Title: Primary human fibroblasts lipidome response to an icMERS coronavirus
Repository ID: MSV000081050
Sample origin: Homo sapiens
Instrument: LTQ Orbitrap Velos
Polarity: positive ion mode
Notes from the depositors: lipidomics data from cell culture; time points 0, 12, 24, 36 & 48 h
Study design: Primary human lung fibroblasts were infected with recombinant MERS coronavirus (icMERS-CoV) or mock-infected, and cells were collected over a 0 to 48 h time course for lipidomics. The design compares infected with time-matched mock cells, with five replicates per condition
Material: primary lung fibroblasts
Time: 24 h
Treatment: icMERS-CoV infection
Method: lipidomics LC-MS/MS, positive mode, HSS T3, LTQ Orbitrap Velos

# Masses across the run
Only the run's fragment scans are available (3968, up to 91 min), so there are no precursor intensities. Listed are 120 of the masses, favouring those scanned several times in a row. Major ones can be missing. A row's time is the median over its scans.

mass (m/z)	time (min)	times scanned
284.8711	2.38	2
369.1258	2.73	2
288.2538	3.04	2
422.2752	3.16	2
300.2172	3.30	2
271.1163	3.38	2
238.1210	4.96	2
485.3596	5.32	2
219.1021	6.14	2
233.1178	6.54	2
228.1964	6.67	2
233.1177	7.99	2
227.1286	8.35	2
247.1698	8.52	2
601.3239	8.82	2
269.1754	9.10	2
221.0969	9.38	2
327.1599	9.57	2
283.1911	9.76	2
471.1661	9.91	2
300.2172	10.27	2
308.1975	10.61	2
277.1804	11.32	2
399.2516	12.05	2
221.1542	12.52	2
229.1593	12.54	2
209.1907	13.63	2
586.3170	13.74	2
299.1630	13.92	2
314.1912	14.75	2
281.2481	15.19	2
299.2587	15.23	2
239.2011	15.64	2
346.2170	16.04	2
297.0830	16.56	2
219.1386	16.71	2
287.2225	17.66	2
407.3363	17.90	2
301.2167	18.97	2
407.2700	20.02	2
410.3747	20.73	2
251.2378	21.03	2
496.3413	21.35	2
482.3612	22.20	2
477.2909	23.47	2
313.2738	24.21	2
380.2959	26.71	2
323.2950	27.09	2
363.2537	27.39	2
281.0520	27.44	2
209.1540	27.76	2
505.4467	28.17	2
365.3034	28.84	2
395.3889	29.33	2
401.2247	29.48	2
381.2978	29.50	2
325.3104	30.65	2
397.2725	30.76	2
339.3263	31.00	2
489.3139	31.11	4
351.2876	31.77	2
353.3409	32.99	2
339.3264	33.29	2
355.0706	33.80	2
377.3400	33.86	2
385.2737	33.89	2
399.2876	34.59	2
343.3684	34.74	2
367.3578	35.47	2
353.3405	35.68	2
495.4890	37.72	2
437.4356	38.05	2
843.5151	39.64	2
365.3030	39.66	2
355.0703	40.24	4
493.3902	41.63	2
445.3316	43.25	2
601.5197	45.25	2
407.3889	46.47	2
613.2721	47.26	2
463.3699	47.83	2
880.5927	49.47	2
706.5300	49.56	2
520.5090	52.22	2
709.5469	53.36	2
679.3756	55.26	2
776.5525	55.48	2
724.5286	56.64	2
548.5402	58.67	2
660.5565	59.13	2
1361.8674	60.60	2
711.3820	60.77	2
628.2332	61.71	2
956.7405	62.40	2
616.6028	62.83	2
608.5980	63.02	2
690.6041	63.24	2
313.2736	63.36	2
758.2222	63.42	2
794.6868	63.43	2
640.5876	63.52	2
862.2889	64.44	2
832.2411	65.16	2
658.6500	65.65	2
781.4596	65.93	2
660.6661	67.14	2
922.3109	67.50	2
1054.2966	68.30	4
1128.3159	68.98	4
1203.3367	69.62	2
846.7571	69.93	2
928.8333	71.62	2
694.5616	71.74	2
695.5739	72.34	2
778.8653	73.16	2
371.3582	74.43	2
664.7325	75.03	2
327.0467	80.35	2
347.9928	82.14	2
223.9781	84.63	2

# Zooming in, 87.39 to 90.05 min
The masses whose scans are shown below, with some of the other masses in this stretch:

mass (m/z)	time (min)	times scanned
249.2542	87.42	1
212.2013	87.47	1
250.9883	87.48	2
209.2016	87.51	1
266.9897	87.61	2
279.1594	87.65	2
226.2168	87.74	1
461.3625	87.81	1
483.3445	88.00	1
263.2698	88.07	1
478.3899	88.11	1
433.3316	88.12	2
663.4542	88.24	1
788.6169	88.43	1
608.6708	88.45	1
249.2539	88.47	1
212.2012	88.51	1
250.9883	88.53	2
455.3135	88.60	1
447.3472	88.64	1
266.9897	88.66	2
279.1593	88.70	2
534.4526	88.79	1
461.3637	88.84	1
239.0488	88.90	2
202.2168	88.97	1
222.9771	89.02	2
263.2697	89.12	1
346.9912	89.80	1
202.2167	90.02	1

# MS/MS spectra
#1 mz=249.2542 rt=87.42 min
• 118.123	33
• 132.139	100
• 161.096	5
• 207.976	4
By mass alone: 132.139 C7H18NO+, 118.123 C6H16NO+. No formula scored well. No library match.

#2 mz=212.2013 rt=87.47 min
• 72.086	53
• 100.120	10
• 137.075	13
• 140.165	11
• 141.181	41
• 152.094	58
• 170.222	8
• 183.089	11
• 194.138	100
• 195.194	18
Tentative composition C13H26NO+. Some main peaks are unassigned, so the spectrum may be mixed.

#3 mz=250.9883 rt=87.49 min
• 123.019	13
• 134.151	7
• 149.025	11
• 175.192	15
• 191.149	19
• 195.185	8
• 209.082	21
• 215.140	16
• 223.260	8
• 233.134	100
Reads as inorganic or metal-containing ion. This scan alone may not settle the call.

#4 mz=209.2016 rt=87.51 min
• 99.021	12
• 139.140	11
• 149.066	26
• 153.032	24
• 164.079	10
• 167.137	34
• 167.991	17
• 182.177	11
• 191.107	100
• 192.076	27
The ion is C13H25N2+. This scan alone may not settle the call. Some main peaks are unassigned, so the spectrum may be mixed.

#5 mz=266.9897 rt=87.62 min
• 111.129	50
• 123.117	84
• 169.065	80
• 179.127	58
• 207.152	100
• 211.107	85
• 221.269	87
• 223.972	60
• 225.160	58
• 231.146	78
Reads as inorganic or metal-containing ion. This scan alone may not settle the call.

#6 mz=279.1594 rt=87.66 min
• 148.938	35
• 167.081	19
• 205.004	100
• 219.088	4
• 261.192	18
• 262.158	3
The ion is C16H23O4+. This scan alone may not settle the call. Some main peaks are unassigned, so the spectrum may be mixed.

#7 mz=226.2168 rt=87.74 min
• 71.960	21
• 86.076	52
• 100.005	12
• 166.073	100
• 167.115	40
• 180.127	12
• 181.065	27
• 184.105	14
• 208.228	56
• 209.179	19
Tentative composition C14H28NO+. Another ion of the same compound would help confirm this. Some main peaks are unassigned, so the spectrum may be mixed.

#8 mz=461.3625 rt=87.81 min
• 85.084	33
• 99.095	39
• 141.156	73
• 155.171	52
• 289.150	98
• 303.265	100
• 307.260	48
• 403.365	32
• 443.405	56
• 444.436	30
Tentative composition C29H49O4+. This scan alone may not settle the call. Some main peaks are unassigned, so the spectrum may be mixed.

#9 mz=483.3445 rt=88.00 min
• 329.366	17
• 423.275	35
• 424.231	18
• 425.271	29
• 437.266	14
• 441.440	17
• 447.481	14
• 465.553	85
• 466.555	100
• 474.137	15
Tentative composition C29H48NaO4+. Another ion of the same compound would help confirm this. Some main peaks are unassigned, so the spectrum may be mixed.

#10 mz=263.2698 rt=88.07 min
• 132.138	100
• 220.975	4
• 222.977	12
Tentative composition C14H35N2O2+.
Peak assignments: 132.138 C7H18NO+

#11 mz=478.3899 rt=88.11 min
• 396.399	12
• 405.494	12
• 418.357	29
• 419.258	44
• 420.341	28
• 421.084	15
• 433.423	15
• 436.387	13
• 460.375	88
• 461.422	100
Tentative composition C29H52NO4+. Some main peaks are unassigned, so the spectrum may be mixed.

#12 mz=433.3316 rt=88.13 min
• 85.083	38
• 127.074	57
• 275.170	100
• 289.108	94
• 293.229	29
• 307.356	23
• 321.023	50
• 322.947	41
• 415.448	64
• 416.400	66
Tentative composition C27H45O4+. Some main peaks are unassigned, so the spectrum may be mixed.

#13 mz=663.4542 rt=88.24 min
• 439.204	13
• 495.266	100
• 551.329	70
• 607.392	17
[M+H]+ of C42H63O4P, probably Tris(2,4-di-tert-butylphenyl)phosphate, CC(C)(C)c1ccc(OP(=O)(Oc2ccc(C(C)(C)C)cc2C(C)(C)C)Oc2ccc(C(C)(C)C)cc2C(C)(C)C)c(C(C)(C)C)c1.
Peak assignments: 439.204 C26H32O4P+; 495.266 C30H40O4P+; 551.329 C34H48O4P+; 607.392 C38H56O4P+ (C4H8 lost)
Chance of each structure for C42H63O4P [M+H]+: Tris(2,4-di-tert-butylphenyl)phosphate, CC(C)(C)c1ccc(OP(=O)(Oc2ccc(C(C)(C)C)cc2C(C)(C)C)Oc2ccc(C(C)(C)C)cc2C(C)(C)C)c(C(C)(C)C)c1: 0.80; tris(3,5-ditert-butylphenyl) phosphate, CC(C)(C)c1cc(OP(=O)(Oc2cc(C(C)(C)C)cc(C(C)(C)C)c2)Oc2cc(C(C)(C)C)cc(C(C)(C)C)c2)cc(C(C)(C)C)c1: 0.04; something else: 0.16

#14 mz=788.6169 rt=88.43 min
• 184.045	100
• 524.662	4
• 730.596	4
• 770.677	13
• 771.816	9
Tentative composition C44H87NO8P+.

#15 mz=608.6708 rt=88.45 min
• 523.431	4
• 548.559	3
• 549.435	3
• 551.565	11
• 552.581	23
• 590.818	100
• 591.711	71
Tentative composition C41H86NO+.

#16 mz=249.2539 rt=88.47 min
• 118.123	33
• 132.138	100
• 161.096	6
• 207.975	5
By mass alone: 132.138 C7H18NO+, 118.123 C6H16NO+. No formula scored well. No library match.

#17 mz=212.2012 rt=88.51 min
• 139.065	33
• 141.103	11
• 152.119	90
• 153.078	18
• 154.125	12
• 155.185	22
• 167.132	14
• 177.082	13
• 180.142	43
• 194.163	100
Tentative composition C13H26NO+. Some main peaks are unassigned, so the spectrum may be mixed.

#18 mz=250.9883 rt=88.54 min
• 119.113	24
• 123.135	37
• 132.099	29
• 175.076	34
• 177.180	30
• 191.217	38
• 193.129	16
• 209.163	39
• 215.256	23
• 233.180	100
Reads as inorganic or metal-containing ion. This scan alone may not settle the call.

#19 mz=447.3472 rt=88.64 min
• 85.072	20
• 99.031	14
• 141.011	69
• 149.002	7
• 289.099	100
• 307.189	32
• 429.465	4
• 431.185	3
Tentative composition C28H47O4+. This scan alone may not settle the call. Some main peaks are unassigned, so the spectrum may be mixed.

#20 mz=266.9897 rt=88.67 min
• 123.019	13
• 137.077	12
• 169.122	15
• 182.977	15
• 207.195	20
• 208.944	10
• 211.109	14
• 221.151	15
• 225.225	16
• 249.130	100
Reads as inorganic or metal-containing ion. This scan alone may not settle the call.

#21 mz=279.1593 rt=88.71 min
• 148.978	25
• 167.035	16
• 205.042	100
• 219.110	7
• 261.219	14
The ion is C16H23O4+. This scan alone may not settle the call. Some main peaks are unassigned, so the spectrum may be mixed.

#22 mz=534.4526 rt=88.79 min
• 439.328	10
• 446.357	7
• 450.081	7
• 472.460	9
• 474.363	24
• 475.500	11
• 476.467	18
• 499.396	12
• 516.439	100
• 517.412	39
Tentative composition C33H60NO4+.

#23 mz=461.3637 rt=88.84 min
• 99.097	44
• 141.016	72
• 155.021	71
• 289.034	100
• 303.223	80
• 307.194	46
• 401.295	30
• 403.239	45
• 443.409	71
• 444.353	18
The ion is C29H49O4+. This scan alone may not settle the call. Some main peaks are unassigned, so the spectrum may be mixed.

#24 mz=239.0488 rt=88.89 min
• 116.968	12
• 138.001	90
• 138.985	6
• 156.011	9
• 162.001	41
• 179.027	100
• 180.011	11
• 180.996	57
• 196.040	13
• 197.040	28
Precursor loses C2H4O2 to 179.027. Ranked ion formulas (unconfirmed): C10H11N2O3S+, score 0.85. Top candidate: [M+H]+ of C10H10N2O3S. Assuming C10H11N2O3S+: peaks explained: 180.996 C8H5O3S+, 180.011 C8H6NO2S+, 179.027 C8H7N2OS+, 156.011 C6H6NO2S+, 138.001 C6H4NOS+. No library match.

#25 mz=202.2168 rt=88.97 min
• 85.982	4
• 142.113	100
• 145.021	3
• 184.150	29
Tentative composition C12H28NO+. Some main peaks are unassigned, so the spectrum may be mixed.

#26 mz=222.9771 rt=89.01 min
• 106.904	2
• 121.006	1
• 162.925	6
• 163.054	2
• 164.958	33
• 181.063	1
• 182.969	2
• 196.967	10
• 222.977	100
Reads as inorganic or metal-containing ion.

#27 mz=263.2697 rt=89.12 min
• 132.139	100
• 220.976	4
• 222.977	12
Tentative composition C14H35N2O2+.
Peak assignments: 132.139 C7H18NO+

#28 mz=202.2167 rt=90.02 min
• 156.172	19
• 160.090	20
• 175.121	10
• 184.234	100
Tentative composition C12H28NO+. Some main peaks are unassigned, so the spectrum may be mixed.

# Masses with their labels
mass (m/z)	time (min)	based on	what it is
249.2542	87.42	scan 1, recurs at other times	no label (perhaps background, or a peak's tail)
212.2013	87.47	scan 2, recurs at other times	tentatively C13H26NO+ (the spectrum may be mixed) (perhaps background, or a peak's tail)
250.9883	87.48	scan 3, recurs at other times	probably an inorganic or metal-containing ion (perhaps background, or a peak's tail)
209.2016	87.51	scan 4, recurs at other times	probably C13H25N2+ (the spectrum may be mixed) (perhaps background, or a peak's tail)
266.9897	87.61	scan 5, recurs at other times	probably an inorganic or metal-containing ion (perhaps background, or a peak's tail)
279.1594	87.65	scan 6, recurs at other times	probably C16H23O4+ (the spectrum may be mixed) (perhaps background, or a peak's tail)
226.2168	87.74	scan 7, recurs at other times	tentatively C14H28NO+ (the spectrum may be mixed) (perhaps background, or a peak's tail)
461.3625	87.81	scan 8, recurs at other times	tentatively C29H49O4+ (the spectrum may be mixed) (perhaps background, or a peak's tail)
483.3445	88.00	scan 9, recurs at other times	tentatively C29H48NaO4+ (the spectrum may be mixed) (perhaps background, or a peak's tail)
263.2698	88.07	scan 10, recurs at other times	tentatively C14H35N2O2+ (perhaps background, or a peak's tail)
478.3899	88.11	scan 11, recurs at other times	tentatively C29H52NO4+ (the spectrum may be mixed) (perhaps background, or a peak's tail)
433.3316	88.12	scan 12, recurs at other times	tentatively C27H45O4+ (the spectrum may be mixed) (perhaps background, or a peak's tail)
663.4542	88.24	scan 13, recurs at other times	likely Tris(2,4-di-tert-butylphenyl)phosphate, C42H63O4P [M+H]+, usually a lab contaminant (perhaps background, or a peak's tail)
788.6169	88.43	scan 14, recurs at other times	tentatively C44H87NO8P+ (perhaps background, or a peak's tail)
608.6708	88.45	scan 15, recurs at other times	tentatively C41H86NO+ (perhaps background, or a peak's tail)
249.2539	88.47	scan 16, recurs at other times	no label (perhaps background, or a peak's tail)
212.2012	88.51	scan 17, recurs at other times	tentatively C13H26NO+ (the spectrum may be mixed) (perhaps background, or a peak's tail)
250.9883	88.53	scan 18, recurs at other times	probably an inorganic or metal-containing ion (perhaps background, or a peak's tail)
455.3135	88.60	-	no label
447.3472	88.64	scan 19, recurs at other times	tentatively C28H47O4+ (the spectrum may be mixed) (perhaps background, or a peak's tail)
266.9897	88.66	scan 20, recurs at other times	probably an inorganic or metal-containing ion (perhaps background, or a peak's tail)
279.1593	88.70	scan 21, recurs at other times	probably C16H23O4+ (the spectrum may be mixed) (perhaps background, or a peak's tail)
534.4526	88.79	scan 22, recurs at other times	tentatively C33H60NO4+ (perhaps background, or a peak's tail)
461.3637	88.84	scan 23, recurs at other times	probably C29H49O4+ (the spectrum may be mixed) (perhaps background, or a peak's tail)
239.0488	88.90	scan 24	no label
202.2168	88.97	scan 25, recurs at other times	tentatively C12H28NO+ (the spectrum may be mixed) (perhaps background, or a peak's tail)
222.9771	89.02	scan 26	probably an inorganic or metal-containing ion
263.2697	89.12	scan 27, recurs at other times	tentatively C14H35N2O2+ (perhaps background, or a peak's tail)
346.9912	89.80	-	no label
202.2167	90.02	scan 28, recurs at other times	tentatively C12H28NO+ (the spectrum may be mixed) (perhaps background, or a peak's tail)